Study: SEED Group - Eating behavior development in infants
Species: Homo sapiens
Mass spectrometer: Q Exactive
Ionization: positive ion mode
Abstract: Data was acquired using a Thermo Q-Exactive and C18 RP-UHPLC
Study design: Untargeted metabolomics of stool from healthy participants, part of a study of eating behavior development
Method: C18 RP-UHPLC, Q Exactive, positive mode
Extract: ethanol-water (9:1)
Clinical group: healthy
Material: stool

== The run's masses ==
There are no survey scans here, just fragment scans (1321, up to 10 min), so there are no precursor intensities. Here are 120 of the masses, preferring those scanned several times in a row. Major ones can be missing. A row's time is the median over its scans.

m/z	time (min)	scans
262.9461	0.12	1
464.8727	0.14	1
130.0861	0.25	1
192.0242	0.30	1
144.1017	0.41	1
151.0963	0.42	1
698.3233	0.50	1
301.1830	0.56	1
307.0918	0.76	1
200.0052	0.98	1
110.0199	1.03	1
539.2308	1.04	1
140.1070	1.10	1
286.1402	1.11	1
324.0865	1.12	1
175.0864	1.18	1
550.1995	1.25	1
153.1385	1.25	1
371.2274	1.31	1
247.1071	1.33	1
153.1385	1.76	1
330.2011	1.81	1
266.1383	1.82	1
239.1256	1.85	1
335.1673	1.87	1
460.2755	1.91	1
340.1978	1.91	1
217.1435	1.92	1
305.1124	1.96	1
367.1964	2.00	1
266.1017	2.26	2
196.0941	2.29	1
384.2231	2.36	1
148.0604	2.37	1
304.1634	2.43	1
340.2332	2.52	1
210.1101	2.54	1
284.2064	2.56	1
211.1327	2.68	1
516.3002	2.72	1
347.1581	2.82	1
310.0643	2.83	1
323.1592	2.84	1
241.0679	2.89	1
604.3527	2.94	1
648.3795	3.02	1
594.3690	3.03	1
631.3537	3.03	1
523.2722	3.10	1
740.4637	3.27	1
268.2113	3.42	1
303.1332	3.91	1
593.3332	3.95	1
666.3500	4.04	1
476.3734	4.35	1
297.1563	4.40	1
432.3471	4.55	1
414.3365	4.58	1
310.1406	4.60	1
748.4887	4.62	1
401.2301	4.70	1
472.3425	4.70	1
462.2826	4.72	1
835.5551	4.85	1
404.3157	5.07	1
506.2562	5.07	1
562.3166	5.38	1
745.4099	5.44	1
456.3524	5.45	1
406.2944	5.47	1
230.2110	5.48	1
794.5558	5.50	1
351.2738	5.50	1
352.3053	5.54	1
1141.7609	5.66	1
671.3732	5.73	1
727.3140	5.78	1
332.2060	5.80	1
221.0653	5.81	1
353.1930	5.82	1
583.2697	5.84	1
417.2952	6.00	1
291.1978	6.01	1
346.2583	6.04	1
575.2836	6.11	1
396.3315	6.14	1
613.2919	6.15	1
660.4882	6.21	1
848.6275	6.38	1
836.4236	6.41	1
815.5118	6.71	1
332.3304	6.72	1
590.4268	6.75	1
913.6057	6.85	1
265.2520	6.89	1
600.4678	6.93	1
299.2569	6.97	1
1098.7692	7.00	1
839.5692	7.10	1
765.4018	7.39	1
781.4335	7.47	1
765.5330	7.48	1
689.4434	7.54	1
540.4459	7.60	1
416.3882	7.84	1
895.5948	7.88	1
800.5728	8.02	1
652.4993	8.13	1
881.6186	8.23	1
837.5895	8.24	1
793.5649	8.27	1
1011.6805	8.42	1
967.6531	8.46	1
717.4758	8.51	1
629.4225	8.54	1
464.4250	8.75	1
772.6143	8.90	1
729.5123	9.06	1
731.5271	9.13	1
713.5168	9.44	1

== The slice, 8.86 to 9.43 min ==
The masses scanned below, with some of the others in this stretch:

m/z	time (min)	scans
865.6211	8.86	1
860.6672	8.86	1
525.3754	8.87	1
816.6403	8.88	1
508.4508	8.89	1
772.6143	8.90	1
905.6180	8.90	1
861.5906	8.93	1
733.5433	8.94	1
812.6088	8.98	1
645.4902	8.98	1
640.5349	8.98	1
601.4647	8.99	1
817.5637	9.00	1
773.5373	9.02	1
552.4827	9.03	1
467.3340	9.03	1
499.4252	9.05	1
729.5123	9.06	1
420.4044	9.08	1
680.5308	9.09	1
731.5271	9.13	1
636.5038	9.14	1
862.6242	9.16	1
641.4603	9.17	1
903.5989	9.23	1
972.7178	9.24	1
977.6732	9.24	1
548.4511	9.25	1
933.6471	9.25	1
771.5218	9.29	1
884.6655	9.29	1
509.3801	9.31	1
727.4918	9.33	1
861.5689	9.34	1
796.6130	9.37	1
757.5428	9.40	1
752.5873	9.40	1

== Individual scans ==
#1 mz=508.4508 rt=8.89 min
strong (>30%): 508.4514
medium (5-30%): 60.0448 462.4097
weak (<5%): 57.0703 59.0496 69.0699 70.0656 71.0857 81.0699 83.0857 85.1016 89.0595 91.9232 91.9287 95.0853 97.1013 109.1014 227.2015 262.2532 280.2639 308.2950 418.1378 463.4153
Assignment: Formula candidates: C35H58NO+ 0.81. The first would be C35H57NO as [M+H]+. Assuming C35H58NO+: peaks explained: 462.4097 C33H52N+, 308.2950 C20H38NO+, 280.2639 C18H34NO+, 85.1016 C6H13+, 83.0857 C6H11+, 81.0699 C6H9+, 71.0857 C5H11+, 60.0448 C2H6NO+, 59.0496 C3H7O+, 57.0703 C4H9+. Precursor loses C2H6O to 462.4097.

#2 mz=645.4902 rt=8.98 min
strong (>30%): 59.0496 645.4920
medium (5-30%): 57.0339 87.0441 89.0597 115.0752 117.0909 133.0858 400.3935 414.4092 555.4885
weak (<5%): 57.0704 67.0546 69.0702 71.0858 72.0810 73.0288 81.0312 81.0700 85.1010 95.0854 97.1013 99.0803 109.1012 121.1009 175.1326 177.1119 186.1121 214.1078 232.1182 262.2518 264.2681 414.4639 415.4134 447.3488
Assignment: Ion C34H70NaO9+, likely [M+Na]+ of C34H70O9; structure open. Confidence 0.91. Likely class: Organooxygen compounds. This ion alone may not settle the call.
Assigned peaks:
57.0339 = C3H5O+
57.0704 = C4H9+
59.0496 = C3H7O+
81.0312 = C3H6NaO+
81.0700 = C6H9+
87.0441 = C4H7O2+
95.0854 = C7H11+
115.0752 = C6H11O2+
117.0909 = C6H13O2+
175.1326 = C9H19O3+
645.4920 = precursor

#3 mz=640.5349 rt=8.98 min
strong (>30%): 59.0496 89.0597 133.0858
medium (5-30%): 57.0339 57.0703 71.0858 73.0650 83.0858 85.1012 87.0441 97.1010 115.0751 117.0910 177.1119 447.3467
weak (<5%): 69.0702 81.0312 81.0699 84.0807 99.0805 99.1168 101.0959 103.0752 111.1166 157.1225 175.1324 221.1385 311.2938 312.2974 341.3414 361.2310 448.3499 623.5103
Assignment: Appears at about the same time as scan 2, and the two masses fit one molecule, C34H70O9, as [M+Na]+ there and [M+NH4]+ here. Tentatively CCCCCCCCCCCCCCCCCCOCCOCCOCCOCCOCCOCCOCCOCCO or a related isomer (C34H70O9, [M+NH4]+). Confidence 0.59. Likely class: Organooxygen compounds.
Assigned peaks:
57.0339 = C3H5O+
57.0703 = C4H9+
59.0496 = C3H7O+
69.0702 = C5H9+
71.0858 = C5H11+
73.0650 = C4H9O+
83.0858 = C6H11+
85.1012 = C6H13+
87.0441 = C4H7O2+
97.1010 = C7H13+
99.0805 = C6H11O+
115.0751 = C6H11O2+
117.0910 = C6H13O2+
175.1324 = C9H19O3+

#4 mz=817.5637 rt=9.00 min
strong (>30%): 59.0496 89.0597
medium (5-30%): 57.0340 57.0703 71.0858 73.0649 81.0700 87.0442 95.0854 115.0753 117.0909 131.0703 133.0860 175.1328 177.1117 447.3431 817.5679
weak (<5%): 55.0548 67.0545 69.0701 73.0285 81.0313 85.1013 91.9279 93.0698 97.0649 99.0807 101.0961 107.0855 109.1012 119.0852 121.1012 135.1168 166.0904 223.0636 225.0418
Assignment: Tentatively CCCCCCCCCCCC(=O)OCCOCCOCCOCCOCCOCCOCCOCCOCCOCCOC(=O)CCCCCCCCC or a related isomer (C42H82O13, [M+Na]+). A better scan would help confirm this. Confidence 0.57.
Assigned peaks:
57.0340 = C3H5O+
57.0703 = C4H9+
59.0496 = C3H7O+
67.0545 = C5H7+
71.0858 = C5H11+
73.0649 = C4H9O+
81.0700 = C6H9+
87.0442 = C4H7O2+
89.0597 = C4H9O2+
95.0854 = C7H11+
115.0753 = C6H11O2+
117.0909 = C6H13O2+
131.0703 = C6H11O3+
175.1328 = C9H19O3+
177.1117 = C8H17O4+
447.3431 = C26H48NaO4+
817.5679 = precursor

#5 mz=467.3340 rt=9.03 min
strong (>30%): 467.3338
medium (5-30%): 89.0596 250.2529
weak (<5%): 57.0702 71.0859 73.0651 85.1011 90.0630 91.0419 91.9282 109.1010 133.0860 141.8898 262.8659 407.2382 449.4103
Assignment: By mass alone: 109.1010 C8H13+, 89.0596 C4H9O2+, 85.1011 C6H13+, 73.0651 C4H9O+, 71.0859 C5H11+, 57.0702 C4H9+.

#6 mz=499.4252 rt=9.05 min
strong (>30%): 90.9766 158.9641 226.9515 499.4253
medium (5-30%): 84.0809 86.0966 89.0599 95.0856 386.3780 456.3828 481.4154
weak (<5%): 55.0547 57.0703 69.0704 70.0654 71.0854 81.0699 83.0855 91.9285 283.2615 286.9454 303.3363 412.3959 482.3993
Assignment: Ion formula probably C32H55N2O2+. Much of the strong signal is not assigned to this ion.

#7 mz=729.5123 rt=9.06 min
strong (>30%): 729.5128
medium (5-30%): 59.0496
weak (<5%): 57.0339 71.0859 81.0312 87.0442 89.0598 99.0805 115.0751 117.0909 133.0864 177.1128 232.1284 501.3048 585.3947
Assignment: Ion C38H74NaO11+, likely [M+Na]+ of C38H74O11; structure open. This ion alone may not settle the call. Confidence 0.80.
Assigned peaks:
57.0339 = C3H5O+
59.0496 = C3H7O+
71.0859 = C5H11+
81.0312 = C3H6NaO+
87.0442 = C4H7O2+
99.0805 = C6H11O+
115.0751 = C6H11O2+
117.0909 = C6H13O2+
501.3048 = C24H46NaO9+
585.3947 = C30H58NaO9+
729.5128 = precursor

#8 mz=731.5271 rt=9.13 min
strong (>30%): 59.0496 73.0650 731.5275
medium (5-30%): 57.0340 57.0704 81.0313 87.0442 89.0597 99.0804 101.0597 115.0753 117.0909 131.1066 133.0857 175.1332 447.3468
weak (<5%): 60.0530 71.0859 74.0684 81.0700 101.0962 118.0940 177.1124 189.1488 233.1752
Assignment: Ion formula probably C38H76NaO11+. This ion alone may not settle the call. Confidence 0.63.
Assigned peaks:
57.0340 = C3H5O+
57.0704 = C4H9+
59.0496 = C3H7O+
73.0650 = C4H9O+
81.0313 = C3H6NaO+
81.0700 = C6H9+
87.0442 = C4H7O2+
99.0804 = C6H11O+
101.0597 = C5H9O2+
115.0753 = C6H11O2+
117.0909 = C6H13O2+
131.1066 = C7H15O2+
175.1332 = C9H19O3+
233.1752 = C12H25O4+
731.5275 = precursor

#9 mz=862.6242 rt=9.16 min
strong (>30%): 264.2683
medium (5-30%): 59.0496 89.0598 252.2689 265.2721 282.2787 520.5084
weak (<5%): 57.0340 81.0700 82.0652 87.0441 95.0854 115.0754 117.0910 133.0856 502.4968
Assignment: Ion C46H88NO13+, likely [M+H]+ of C46H87NO13; structure open. Confidence 0.98. Likely class: Sphingolipids.
Assigned peaks:
57.0340 = C3H5O+
59.0496 = C3H7O+
87.0441 = C4H7O2+
252.2689 = C17H34N+
264.2683 = C18H34N+
282.2787 = C18H36NO+
520.5084 = C34H66NO2+

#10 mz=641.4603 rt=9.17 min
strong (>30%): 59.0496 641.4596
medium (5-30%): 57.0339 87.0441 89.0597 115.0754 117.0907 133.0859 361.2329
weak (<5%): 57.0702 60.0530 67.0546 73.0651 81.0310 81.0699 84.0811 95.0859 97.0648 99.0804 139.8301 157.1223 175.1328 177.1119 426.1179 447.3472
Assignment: Ion C34H66NaO9+, likely [M+Na]+ of C34H66O9; structure open. This ion alone may not settle the call. Confidence 0.90.
Assigned peaks:
57.0339 = C3H5O+
59.0496 = C3H7O+
73.0651 = C4H9O+
81.0310 = C3H6NaO+
87.0441 = C4H7O2+
99.0804 = C6H11O+
115.0754 = C6H11O2+
117.0907 = C6H13O2+
641.4596 = precursor

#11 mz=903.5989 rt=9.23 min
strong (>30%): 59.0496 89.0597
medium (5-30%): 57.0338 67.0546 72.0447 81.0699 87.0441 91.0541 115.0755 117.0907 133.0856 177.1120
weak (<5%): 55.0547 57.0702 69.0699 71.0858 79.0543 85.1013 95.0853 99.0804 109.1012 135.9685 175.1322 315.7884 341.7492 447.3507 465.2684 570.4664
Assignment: By mass alone: 115.0755 C6H11O2+, 91.0541 C7H7+, 89.0597 C4H9O2+, 87.0441 C4H7O2+, 81.0699 C6H9+, 72.0447 C3H6NO+, 67.0546 C5H7+, 59.0496 C3H7O+, 57.0338 C3H5O+.

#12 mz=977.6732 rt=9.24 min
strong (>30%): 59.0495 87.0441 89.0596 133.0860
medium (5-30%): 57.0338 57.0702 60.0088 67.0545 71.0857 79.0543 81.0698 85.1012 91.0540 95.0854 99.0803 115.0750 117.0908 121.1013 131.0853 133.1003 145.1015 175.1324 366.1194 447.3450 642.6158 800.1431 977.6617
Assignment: Ion C50H98NaO16+, likely [M+Na]+ of C50H98O16; structure open. Confidence 0.87. Likely class: Glycerolipids. This ion alone may not settle the call.
Assigned peaks:
57.0338 = C3H5O+
57.0702 = C4H9+
59.0495 = C3H7O+
67.0545 = C5H7+
71.0857 = C5H11+
79.0543 = C6H7+
81.0698 = C6H9+
85.1012 = C6H13+
87.0441 = C4H7O2+
89.0596 = C4H9O2+
91.0540 = C7H7+
95.0854 = C7H11+
99.0803 = C6H11O+
115.0750 = C6H11O2+
117.0908 = C6H13O2+
121.1013 = C9H13+
131.0853 = C10H11+
145.1015 = C11H13+
175.1324 = C9H19O3+

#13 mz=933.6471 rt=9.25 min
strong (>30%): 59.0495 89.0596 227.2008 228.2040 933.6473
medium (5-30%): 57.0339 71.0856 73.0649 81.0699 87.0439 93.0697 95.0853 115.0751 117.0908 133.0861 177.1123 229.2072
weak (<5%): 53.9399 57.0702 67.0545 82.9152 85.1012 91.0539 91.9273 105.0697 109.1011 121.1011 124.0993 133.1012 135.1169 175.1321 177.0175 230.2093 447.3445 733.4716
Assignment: Tentatively CCCCCCCCCCCC(=O)OCCOCCOCCOCCOCCOCCOCCOCCOCCOCCOCCOCCOC(=O)CCCCCCCCCCC or a related isomer (C48H94O15, [M+Na]+). A better scan would help confirm this. Confidence 0.61.
Assigned peaks:
57.0339 = C3H5O+
57.0702 = C4H9+
59.0495 = C3H7O+
67.0545 = C5H7+
71.0856 = C5H11+
73.0649 = C4H9O+
81.0699 = C6H9+
85.1012 = C6H13+
87.0439 = C4H7O2+
89.0596 = C4H9O2+
91.0539 = C7H7+
93.0697 = C7H9+
95.0853 = C7H11+
105.0697 = C8H9+
109.1011 = C8H13+
115.0751 = C6H11O2+
117.0908 = C6H13O2+
121.1011 = C9H13+
135.1169 = C10H15+
175.1321 = C9H19O3+
177.0175 = C9H5O4+
177.1123 = C8H17O4+
227.2008 = C14H27O2+
733.4716 = C36H70NaO13+
933.6473 = precursor

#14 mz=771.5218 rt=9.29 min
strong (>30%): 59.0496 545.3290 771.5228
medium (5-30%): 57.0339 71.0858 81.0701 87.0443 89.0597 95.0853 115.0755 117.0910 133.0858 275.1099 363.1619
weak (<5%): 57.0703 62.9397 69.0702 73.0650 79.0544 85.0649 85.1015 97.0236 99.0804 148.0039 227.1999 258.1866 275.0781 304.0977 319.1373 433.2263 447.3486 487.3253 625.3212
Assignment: By mass alone: 117.0910 C6H13O2+, 115.0755 C6H11O2+, 95.0853 C7H11+, 89.0597 C4H9O2+, 87.0443 C4H7O2+, 81.0701 C6H9+, 71.0858 C5H11+, 69.0702 C5H9+, 59.0496 C3H7O+, 57.0339 C3H5O+.

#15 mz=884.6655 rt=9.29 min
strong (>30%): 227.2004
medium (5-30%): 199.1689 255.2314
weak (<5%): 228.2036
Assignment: Ion C46H94NO14+, likely [M+NH4]+ of C46H90O14; structure open. Confidence 0.95.
Assigned peaks:
199.1689 = C12H23O2+
227.2004 = C14H27O2+
255.2314 = C16H31O2+

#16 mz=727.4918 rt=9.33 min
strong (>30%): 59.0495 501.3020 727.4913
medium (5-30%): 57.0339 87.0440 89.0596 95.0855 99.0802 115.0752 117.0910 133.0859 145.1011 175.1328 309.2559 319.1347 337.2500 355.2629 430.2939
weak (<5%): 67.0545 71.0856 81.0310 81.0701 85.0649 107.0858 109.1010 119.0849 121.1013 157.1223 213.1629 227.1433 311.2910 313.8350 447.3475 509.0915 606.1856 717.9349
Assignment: By mass alone: 145.1011 C11H13+, 117.0910 C6H13O2+, 95.0855 C7H11+, 89.0596 C4H9O2+, 87.0440 C4H7O2+, 59.0495 C3H7O+, 57.0339 C3H5O+.

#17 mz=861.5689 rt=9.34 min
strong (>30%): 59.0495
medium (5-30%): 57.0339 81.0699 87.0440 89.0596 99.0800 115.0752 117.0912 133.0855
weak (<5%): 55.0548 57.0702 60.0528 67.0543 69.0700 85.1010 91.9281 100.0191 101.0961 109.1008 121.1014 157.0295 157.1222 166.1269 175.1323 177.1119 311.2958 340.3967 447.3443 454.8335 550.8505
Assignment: By mass alone: 117.0912 C6H13O2+, 89.0596 C4H9O2+, 87.0440 C4H7O2+, 81.0699 C6H9+, 59.0495 C3H7O+, 57.0339 C3H5O+.

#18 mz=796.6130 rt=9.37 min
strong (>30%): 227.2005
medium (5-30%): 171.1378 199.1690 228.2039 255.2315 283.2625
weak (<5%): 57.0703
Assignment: Ion C42H86NO12+, likely [M+NH4]+ of C42H82O12; structure open. Confidence 0.95.
Assigned peaks:
171.1378 = C10H19O2+
199.1690 = C12H23O2+
227.2005 = C14H27O2+
255.2315 = C16H31O2+
283.2625 = C18H35O2+
Structure candidates for C42H82O12 [M+NH4]+, most likely first:
CCCCCCCCCCCC(=O)OCCOCCOCCOCCOCCOCCOCCOCCOCCOC(=O)CCCCCCCCCCC: 0.44
CCCCCCCCCCCCCC(=O)OCCOCCOCCOCCOCCOCCOCCOCCOCCOC(=O)CCCCCCCCC (in silico): 0.06
something else: 0.50

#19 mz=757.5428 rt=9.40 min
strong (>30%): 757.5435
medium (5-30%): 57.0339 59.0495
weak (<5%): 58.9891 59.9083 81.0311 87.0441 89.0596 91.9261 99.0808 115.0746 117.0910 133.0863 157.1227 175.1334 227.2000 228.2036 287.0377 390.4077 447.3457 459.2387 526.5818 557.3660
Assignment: Ion C40H78NaO11+, likely [M+Na]+ of C40H78O11; structure open. This ion alone may not settle the call. Confidence 0.91.
Assigned peaks:
57.0339 = C3H5O+
59.0495 = C3H7O+
81.0311 = C3H6NaO+
87.0441 = C4H7O2+
115.0746 = C6H11O2+
117.0910 = C6H13O2+
227.2000 = C14H27O2+
447.3457 = C26H48NaO4+
557.3660 = C28H54NaO9+
757.5435 = precursor

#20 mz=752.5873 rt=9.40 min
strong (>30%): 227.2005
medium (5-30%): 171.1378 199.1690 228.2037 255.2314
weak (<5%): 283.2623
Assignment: Appears at about the same time as scan 19, and together they fit one molecule, C40H78O11, as [M+Na]+ there and [M+NH4]+ here. Tentatively CCCCCCCCCCCC(=O)OCCOCCOCCOCCOCCOCCOCCOCCOC(=O)CCCCCCCCCCC or a related isomer (C40H78O11, [M+NH4]+). Confidence 0.52. Likely class: Glycerolipids.
Assigned peaks:
171.1378 = C10H19O2+
199.1690 = C12H23O2+
227.2005 = C14H27O2+
255.2314 = C16H31O2+
283.2623 = C18H35O2+

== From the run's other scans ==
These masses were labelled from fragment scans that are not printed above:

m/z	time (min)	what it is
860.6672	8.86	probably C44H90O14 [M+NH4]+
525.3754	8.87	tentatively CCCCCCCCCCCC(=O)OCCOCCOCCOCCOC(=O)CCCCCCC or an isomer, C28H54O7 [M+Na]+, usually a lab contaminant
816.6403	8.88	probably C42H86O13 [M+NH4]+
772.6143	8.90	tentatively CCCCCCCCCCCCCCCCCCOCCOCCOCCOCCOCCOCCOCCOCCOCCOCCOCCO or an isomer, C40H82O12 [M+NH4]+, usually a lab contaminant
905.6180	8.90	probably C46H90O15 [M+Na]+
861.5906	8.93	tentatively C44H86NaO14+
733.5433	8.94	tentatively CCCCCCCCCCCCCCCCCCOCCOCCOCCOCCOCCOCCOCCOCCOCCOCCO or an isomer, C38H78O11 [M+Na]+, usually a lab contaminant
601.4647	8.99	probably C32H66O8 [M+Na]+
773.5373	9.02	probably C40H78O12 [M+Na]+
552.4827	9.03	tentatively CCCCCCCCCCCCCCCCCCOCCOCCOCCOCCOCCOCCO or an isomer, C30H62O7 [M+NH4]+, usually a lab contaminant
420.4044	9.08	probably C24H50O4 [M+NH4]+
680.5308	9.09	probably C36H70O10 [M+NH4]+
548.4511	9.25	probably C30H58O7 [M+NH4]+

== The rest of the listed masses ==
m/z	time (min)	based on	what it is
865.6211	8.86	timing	probably [M+Na]+ of the molecule that gives 860.6672 (C44H90O14)
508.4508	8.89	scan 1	unknown
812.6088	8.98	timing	probably [M+NH4]+ of the molecule that gives 817.5637 (C42H82O13), usually a lab contaminant
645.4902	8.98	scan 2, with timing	probably [M+Na]+ of the molecule that gives 640.5349 (tentatively CCCCCCCCCCCCCCCCCCOCCOCCOCCOCCOCCOCCOCCOCCO or an isomer), usually a lab contaminant
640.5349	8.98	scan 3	tentatively CCCCCCCCCCCCCCCCCCOCCOCCOCCOCCOCCOCCOCCOCCO or an isomer, C34H70O9 [M+NH4]+, usually a lab contaminant
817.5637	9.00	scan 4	tentatively CCCCCCCCCCCC(=O)OCCOCCOCCOCCOCCOCCOCCOCCOCCOCCOC(=O)CCCCCCCCC or an isomer, C42H82O13 [M+Na]+, usually a lab contaminant
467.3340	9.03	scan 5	unknown
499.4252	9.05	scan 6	tentatively C32H55N2O2+ (the spectrum may be mixed)
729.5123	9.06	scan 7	probably C38H74O11 [M+Na]+
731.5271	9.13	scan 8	tentatively C38H76NaO11+
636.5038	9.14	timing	probably [M+NH4]+ of the molecule that gives 641.4603 (C34H66O9)
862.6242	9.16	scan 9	probably C46H87NO13 [M+H]+
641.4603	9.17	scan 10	probably C34H66O9 [M+Na]+
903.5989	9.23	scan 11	unknown
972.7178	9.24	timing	probably [M+NH4]+ of the molecule that gives 977.6732 (C50H98O16)
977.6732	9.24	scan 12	probably C50H98O16 [M+Na]+
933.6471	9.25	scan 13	tentatively CCCCCCCCCCCC(=O)OCCOCCOCCOCCOCCOCCOCCOCCOCCOCCOCCOCCOC(=O)CCCCCCCCCCC or an isomer, C48H94O15 [M+Na]+, usually a lab contaminant
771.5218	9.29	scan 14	unknown
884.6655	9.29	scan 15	probably C46H90O14 [M+NH4]+
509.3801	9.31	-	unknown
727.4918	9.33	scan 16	unknown
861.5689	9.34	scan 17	unknown
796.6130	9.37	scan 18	probably C42H82O12 [M+NH4]+
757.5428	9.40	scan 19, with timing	probably [M+Na]+ of the molecule that gives 752.5873 (C40H78O11), usually a lab contaminant
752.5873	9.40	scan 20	tentatively CCCCCCCCCCCC(=O)OCCOCCOCCOCCOCCOCCOCCOCCOC(=O)CCCCCCCCCCC or an isomer, C40H78O11 [M+NH4]+, usually a lab contaminant

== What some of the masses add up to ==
- At 8.86 min, 2 masses probably come from one molecule, C44H90O14: 860.6672 [M+NH4]+ and 865.6211 [M+Na]+.
- At 8.98 min, 2 masses probably come from one molecule, tentatively CCCCCCCCCCCCCCCCCCOCCOCCOCCOCCOCCOCCOCCOCCO or an isomer (C34H70O9), usually a lab contaminant: 640.5349 [M+NH4]+ and 645.4902 [M+Na]+.
- At 9.00 min, 2 masses probably come from one molecule, tentatively CCCCCCCCCCCC(=O)OCCOCCOCCOCCOCCOCCOCCOCCOCCOCCOC(=O)CCCCCCCCC or an isomer (C42H82O13), usually a lab contaminant: 817.5637 [M+Na]+ and 812.6088 [M+NH4]+.
- At 9.17 min, 2 masses probably come from one molecule, C34H66O9: 641.4603 [M+Na]+ and 636.5038 [M+NH4]+.
- At 9.24 min, 2 masses probably come from one molecule, C50H98O16: 977.6732 [M+Na]+ and 972.7178 [M+NH4]+.
- At 9.40 min, 2 masses probably come from one molecule, tentatively CCCCCCCCCCCC(=O)OCCOCCOCCOCCOCCOCCOCCOCCOC(=O)CCCCCCCCCCC or an isomer (C40H78O11), usually a lab contaminant: 752.5873 [M+NH4]+ and 757.5428 [M+Na]+.